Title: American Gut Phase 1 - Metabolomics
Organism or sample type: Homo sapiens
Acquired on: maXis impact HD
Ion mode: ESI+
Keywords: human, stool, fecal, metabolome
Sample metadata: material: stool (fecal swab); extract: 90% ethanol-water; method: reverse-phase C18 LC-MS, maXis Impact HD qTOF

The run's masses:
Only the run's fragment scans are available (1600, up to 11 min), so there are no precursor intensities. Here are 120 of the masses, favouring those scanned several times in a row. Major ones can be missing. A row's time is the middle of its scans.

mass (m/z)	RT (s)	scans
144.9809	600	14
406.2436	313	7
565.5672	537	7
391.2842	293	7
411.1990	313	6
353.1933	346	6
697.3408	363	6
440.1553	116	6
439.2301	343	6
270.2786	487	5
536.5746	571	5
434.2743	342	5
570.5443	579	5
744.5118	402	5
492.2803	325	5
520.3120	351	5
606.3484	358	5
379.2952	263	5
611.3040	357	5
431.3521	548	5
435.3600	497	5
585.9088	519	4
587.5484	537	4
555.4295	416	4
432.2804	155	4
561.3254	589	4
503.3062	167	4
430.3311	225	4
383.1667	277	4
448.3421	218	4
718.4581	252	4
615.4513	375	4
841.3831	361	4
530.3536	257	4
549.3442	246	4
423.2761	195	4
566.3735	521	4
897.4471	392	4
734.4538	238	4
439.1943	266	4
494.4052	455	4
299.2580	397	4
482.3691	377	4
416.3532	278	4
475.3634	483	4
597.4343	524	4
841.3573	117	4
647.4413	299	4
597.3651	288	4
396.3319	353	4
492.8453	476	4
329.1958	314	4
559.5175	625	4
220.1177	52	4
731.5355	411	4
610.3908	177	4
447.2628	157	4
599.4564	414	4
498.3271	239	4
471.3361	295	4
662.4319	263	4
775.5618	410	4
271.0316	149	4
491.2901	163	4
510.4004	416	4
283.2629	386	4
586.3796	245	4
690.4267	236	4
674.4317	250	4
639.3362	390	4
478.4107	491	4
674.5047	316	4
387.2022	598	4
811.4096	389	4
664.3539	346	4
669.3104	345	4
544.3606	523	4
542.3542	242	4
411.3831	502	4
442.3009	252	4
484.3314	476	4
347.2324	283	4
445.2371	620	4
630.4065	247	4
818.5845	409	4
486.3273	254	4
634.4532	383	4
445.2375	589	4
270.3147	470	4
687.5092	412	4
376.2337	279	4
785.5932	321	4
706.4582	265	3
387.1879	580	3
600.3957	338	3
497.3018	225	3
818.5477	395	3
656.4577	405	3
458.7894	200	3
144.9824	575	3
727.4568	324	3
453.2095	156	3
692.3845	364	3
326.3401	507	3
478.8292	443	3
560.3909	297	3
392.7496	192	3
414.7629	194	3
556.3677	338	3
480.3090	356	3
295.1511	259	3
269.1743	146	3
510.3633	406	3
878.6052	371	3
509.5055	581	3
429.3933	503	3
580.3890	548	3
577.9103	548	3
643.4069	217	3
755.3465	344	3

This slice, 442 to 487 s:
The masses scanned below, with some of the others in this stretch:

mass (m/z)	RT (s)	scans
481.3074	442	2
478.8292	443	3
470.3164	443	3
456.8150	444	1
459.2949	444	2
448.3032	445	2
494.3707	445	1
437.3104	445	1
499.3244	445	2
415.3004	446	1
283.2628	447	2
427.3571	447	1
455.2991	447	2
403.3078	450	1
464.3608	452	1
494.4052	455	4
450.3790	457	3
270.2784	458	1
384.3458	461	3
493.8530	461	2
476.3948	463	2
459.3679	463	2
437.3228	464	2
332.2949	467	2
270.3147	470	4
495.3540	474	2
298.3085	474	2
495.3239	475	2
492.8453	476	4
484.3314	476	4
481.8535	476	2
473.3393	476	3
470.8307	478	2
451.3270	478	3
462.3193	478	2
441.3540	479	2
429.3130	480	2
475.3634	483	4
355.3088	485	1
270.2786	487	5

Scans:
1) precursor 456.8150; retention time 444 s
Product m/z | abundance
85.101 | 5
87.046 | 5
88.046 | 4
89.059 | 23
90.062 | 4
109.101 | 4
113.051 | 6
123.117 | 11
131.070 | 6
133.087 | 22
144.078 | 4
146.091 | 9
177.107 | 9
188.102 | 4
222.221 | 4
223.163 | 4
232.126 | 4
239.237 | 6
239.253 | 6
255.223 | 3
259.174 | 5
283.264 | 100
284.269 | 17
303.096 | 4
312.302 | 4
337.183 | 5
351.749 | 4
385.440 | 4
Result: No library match. No formula scored well. Fragments with one fitting formula: 146.091 C5H12N3O2+, 133.087 C6H13O3+, 131.070 C6H11O3+, 123.117 C9H15+, 89.059 C4H9O2+. Often a marker: 133.087 (polyethylene glycol unit), 89.059 (polyethylene glycol unit); isomers are possible.

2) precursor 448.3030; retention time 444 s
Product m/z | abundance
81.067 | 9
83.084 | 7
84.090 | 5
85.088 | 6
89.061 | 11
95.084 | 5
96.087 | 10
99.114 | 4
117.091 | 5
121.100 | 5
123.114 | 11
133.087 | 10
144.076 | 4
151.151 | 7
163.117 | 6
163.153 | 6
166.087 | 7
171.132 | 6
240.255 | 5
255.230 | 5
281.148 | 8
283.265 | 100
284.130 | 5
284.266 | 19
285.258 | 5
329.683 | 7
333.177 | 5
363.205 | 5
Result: Ion formula C26H42NO5+; adduct and structure open. This scan alone may not settle the call.

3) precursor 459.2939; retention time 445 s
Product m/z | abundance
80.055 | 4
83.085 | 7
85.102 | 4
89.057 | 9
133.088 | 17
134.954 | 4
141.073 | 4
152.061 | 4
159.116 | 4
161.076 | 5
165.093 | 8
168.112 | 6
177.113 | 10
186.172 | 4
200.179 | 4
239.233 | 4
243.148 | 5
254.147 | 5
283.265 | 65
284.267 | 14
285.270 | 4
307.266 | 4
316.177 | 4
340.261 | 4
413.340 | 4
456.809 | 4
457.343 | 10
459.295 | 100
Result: Best ion formula, uncertain: C24H43O8+. This scan alone may not settle the call.

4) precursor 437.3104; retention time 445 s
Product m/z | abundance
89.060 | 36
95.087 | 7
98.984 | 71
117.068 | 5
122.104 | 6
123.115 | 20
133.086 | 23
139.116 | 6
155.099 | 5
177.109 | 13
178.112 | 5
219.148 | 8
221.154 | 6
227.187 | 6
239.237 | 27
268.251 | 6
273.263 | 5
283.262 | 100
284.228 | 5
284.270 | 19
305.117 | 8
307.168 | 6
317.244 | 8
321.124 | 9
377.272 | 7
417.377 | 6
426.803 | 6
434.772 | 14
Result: Best ion formula, uncertain: C22H45O8+. This scan alone may not settle the call. Estimated probability 0.80.
Assigned peaks:
- 89.060 = C4H9O2+
- 133.086 = C6H13O3+
- 221.154 = C14H21O2+
- 239.237 = C16H31O+
- 283.262 = C18H35O2+

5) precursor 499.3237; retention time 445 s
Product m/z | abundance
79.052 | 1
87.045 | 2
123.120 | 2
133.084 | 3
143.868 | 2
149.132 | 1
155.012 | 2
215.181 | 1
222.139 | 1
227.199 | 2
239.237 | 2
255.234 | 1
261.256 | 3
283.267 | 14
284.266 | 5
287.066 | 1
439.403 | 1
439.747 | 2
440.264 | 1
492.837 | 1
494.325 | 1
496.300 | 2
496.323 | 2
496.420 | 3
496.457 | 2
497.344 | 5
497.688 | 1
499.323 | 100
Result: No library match. No formula scored well. Fragments with one fitting formula: 149.132 C11H17+, 87.045 C4H7O2+.

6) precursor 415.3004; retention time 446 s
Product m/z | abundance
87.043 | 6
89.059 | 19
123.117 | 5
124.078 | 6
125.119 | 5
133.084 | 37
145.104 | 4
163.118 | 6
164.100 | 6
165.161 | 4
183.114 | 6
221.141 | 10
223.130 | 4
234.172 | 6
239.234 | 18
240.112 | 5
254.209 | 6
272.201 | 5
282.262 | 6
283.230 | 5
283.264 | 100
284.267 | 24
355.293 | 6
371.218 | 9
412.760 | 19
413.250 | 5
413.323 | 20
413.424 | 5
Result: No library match. No formula scored well. Fragments with one fitting formula: 89.059 C4H9O2+, 87.043 C4H7O2+. Often a marker: 89.059 (polyethylene glycol unit); isomers are possible.

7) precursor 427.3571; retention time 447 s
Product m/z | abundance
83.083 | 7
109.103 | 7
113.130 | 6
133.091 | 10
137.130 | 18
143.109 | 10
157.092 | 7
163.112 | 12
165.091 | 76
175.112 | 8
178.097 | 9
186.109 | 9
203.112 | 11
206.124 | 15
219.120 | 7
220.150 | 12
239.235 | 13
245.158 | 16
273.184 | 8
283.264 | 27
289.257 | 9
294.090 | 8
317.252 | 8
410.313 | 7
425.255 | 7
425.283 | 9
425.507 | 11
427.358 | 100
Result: Best ion formula, uncertain: C29H47O2+.

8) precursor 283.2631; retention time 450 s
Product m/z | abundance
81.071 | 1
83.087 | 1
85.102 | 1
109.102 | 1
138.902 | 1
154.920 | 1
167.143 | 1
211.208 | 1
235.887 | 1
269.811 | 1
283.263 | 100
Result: Ion C18H35O2+, likely [M+H]+ of C18H34O2; structure open.

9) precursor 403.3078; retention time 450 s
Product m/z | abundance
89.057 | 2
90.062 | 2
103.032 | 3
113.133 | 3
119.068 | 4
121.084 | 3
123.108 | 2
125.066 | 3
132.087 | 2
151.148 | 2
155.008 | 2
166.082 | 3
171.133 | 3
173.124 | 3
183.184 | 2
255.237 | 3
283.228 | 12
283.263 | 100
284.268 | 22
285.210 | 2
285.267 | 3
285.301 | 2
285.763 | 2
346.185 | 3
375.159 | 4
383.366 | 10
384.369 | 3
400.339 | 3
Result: Best ion formula, uncertain: C22H43O6+. This scan alone may not settle the call. Estimated probability 0.80.
Assigned peaks:
- 283.228 = C17H31O3+
- 283.263 = C18H35O2+
Structure candidates for C22H42O6 [M+H]+, most likely first:
- Span 40, CCCCCCCCCCCCCCCC(=O)OCC(O)C1OCC(O)C1O (24%)
- 2-[2-(2-hexadecanoyloxyethoxy)ethoxy]acetic acid, CCCCCCCCCCCCCCCC(=O)OCCOCCOCC(=O)O (5%)
- none of these (71%)

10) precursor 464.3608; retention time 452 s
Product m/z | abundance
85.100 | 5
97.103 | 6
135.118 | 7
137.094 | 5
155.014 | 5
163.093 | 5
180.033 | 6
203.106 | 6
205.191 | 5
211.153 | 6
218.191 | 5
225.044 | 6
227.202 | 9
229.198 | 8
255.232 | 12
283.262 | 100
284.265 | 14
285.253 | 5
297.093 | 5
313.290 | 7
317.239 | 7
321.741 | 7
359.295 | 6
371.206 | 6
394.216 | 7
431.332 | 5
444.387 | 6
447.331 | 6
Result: Best ion formula, uncertain: C24H50NO7+. This scan alone may not settle the call. Estimated probability 0.75.
Assigned peaks:
- 85.100 = C6H13+
- 203.106 = C13H15O2+
- 227.202 = C14H27O2+
- 255.232 = C16H31O2+
- 283.262 = C18H35O2+
- 447.331 = C24H47O7+
Structure candidates for C24H46O7 [M+NH4]+, most likely first:
- CCCCCCC(O)CCCCCCCCCCC(=O)OC(CO)C1OCC(O)C1O (9%)
- CCCCCCCCCCCCCCCC(=O)OCCOCC(O)C1OCC(O)C1O (7%)
- 2-[2-[2-(2-hexadecanoyloxyethoxy)ethoxy]ethoxy]acetic acid, CCCCCCCCCCCCCCCC(=O)OCCOCCOCCOCC(=O)O (3%)
- none of these (81%)

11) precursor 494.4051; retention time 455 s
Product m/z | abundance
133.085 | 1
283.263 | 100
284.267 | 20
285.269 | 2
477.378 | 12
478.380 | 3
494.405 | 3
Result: Ion formula C26H56NO7+; adduct and structure open. Much of the strong signal is not assigned to this ion.

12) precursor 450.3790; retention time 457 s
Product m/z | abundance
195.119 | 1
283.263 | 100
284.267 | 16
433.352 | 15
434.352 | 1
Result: Ion formula C24H52NO6+; adduct and structure open. Much of the strong signal is not assigned to this ion.

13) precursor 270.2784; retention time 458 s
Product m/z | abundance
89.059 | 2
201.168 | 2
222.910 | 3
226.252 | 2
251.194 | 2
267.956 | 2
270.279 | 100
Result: Best ion formula, uncertain: C17H36NO+. This scan alone may not settle the call.

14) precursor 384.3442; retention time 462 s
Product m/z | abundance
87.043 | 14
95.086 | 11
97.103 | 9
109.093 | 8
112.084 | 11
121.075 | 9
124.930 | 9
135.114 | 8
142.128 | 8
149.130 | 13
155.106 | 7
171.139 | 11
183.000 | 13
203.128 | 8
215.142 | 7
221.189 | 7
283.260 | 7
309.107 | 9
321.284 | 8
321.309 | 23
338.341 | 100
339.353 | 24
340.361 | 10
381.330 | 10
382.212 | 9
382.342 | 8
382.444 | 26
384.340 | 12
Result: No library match. No formula scored well. Fragments with one fitting formula: 171.139 C10H19O2+, 121.075 C7H9N2+, 95.086 C7H11+.

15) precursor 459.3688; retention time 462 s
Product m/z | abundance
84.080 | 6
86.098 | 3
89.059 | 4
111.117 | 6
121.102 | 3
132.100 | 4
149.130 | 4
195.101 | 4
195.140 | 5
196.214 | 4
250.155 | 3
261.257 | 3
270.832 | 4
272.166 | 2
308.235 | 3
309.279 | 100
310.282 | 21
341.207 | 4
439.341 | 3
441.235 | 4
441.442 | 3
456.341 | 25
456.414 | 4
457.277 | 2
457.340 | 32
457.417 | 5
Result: Ion C26H51O6+, likely [M+H]+ of C26H50O6; structure open. Estimated probability 0.81.
Assigned peaks:
- 111.117 = C8H15+
- 195.101 = C11H15O3+
- 309.279 = C20H37O2+

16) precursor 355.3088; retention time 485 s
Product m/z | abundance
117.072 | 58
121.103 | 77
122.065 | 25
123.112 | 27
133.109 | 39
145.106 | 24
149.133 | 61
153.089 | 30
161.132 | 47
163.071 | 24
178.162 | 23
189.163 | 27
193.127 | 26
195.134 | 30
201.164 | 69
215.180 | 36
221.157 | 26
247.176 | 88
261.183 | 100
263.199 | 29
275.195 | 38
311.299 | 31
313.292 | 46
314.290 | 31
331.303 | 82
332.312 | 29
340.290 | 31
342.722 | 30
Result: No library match. No formula scored well. Fragments with one fitting formula: 161.132 C12H17+.

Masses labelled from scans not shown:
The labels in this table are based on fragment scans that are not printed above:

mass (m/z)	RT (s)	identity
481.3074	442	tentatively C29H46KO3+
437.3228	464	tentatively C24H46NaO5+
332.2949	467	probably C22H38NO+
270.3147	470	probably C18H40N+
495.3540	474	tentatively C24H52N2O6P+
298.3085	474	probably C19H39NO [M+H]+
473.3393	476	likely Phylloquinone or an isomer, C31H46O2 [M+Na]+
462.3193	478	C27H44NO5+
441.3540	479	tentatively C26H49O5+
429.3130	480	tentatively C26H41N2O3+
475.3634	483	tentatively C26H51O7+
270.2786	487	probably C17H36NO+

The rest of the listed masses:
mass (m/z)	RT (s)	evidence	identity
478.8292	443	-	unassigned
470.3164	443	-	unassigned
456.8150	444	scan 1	unassigned
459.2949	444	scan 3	tentatively C24H43O8+
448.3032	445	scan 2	probably C26H42NO5+
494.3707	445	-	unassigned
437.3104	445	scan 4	tentatively C22H45O8+
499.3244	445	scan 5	unassigned
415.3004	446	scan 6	unassigned
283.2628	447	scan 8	probably C18H34O2 [M+H]+
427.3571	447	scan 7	tentatively C29H47O2+
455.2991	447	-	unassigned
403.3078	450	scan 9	tentatively C22H43O6+
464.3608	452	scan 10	tentatively C24H50NO7+
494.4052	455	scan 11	probably C26H56NO7+ (the spectrum may be mixed)
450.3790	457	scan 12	probably C24H52NO6+ (the spectrum may be mixed)
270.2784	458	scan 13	tentatively C17H36NO+
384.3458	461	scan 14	unassigned
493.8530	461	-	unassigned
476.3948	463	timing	probably [M+NH4]+ of the molecule that gives 459.3679 (C26H50O6)
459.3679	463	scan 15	probably C26H50O6 [M+H]+
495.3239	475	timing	probably [M+2Na-H]+ of the molecule that gives 473.3393 (likely Phylloquinone or an isomer)
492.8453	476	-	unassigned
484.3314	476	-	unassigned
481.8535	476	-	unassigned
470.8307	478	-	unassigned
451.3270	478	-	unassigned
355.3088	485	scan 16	unassigned

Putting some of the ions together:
- At 463 s, 2 masses probably come from one molecule, C26H50O6: 459.3679 [M+H]+ and 476.3948 [M+NH4]+.
- At 476 s, 2 masses probably come from one molecule, likely Phylloquinone or an isomer (C31H46O2): 473.3393 [M+Na]+ and 495.3239 [M+2Na-H]+.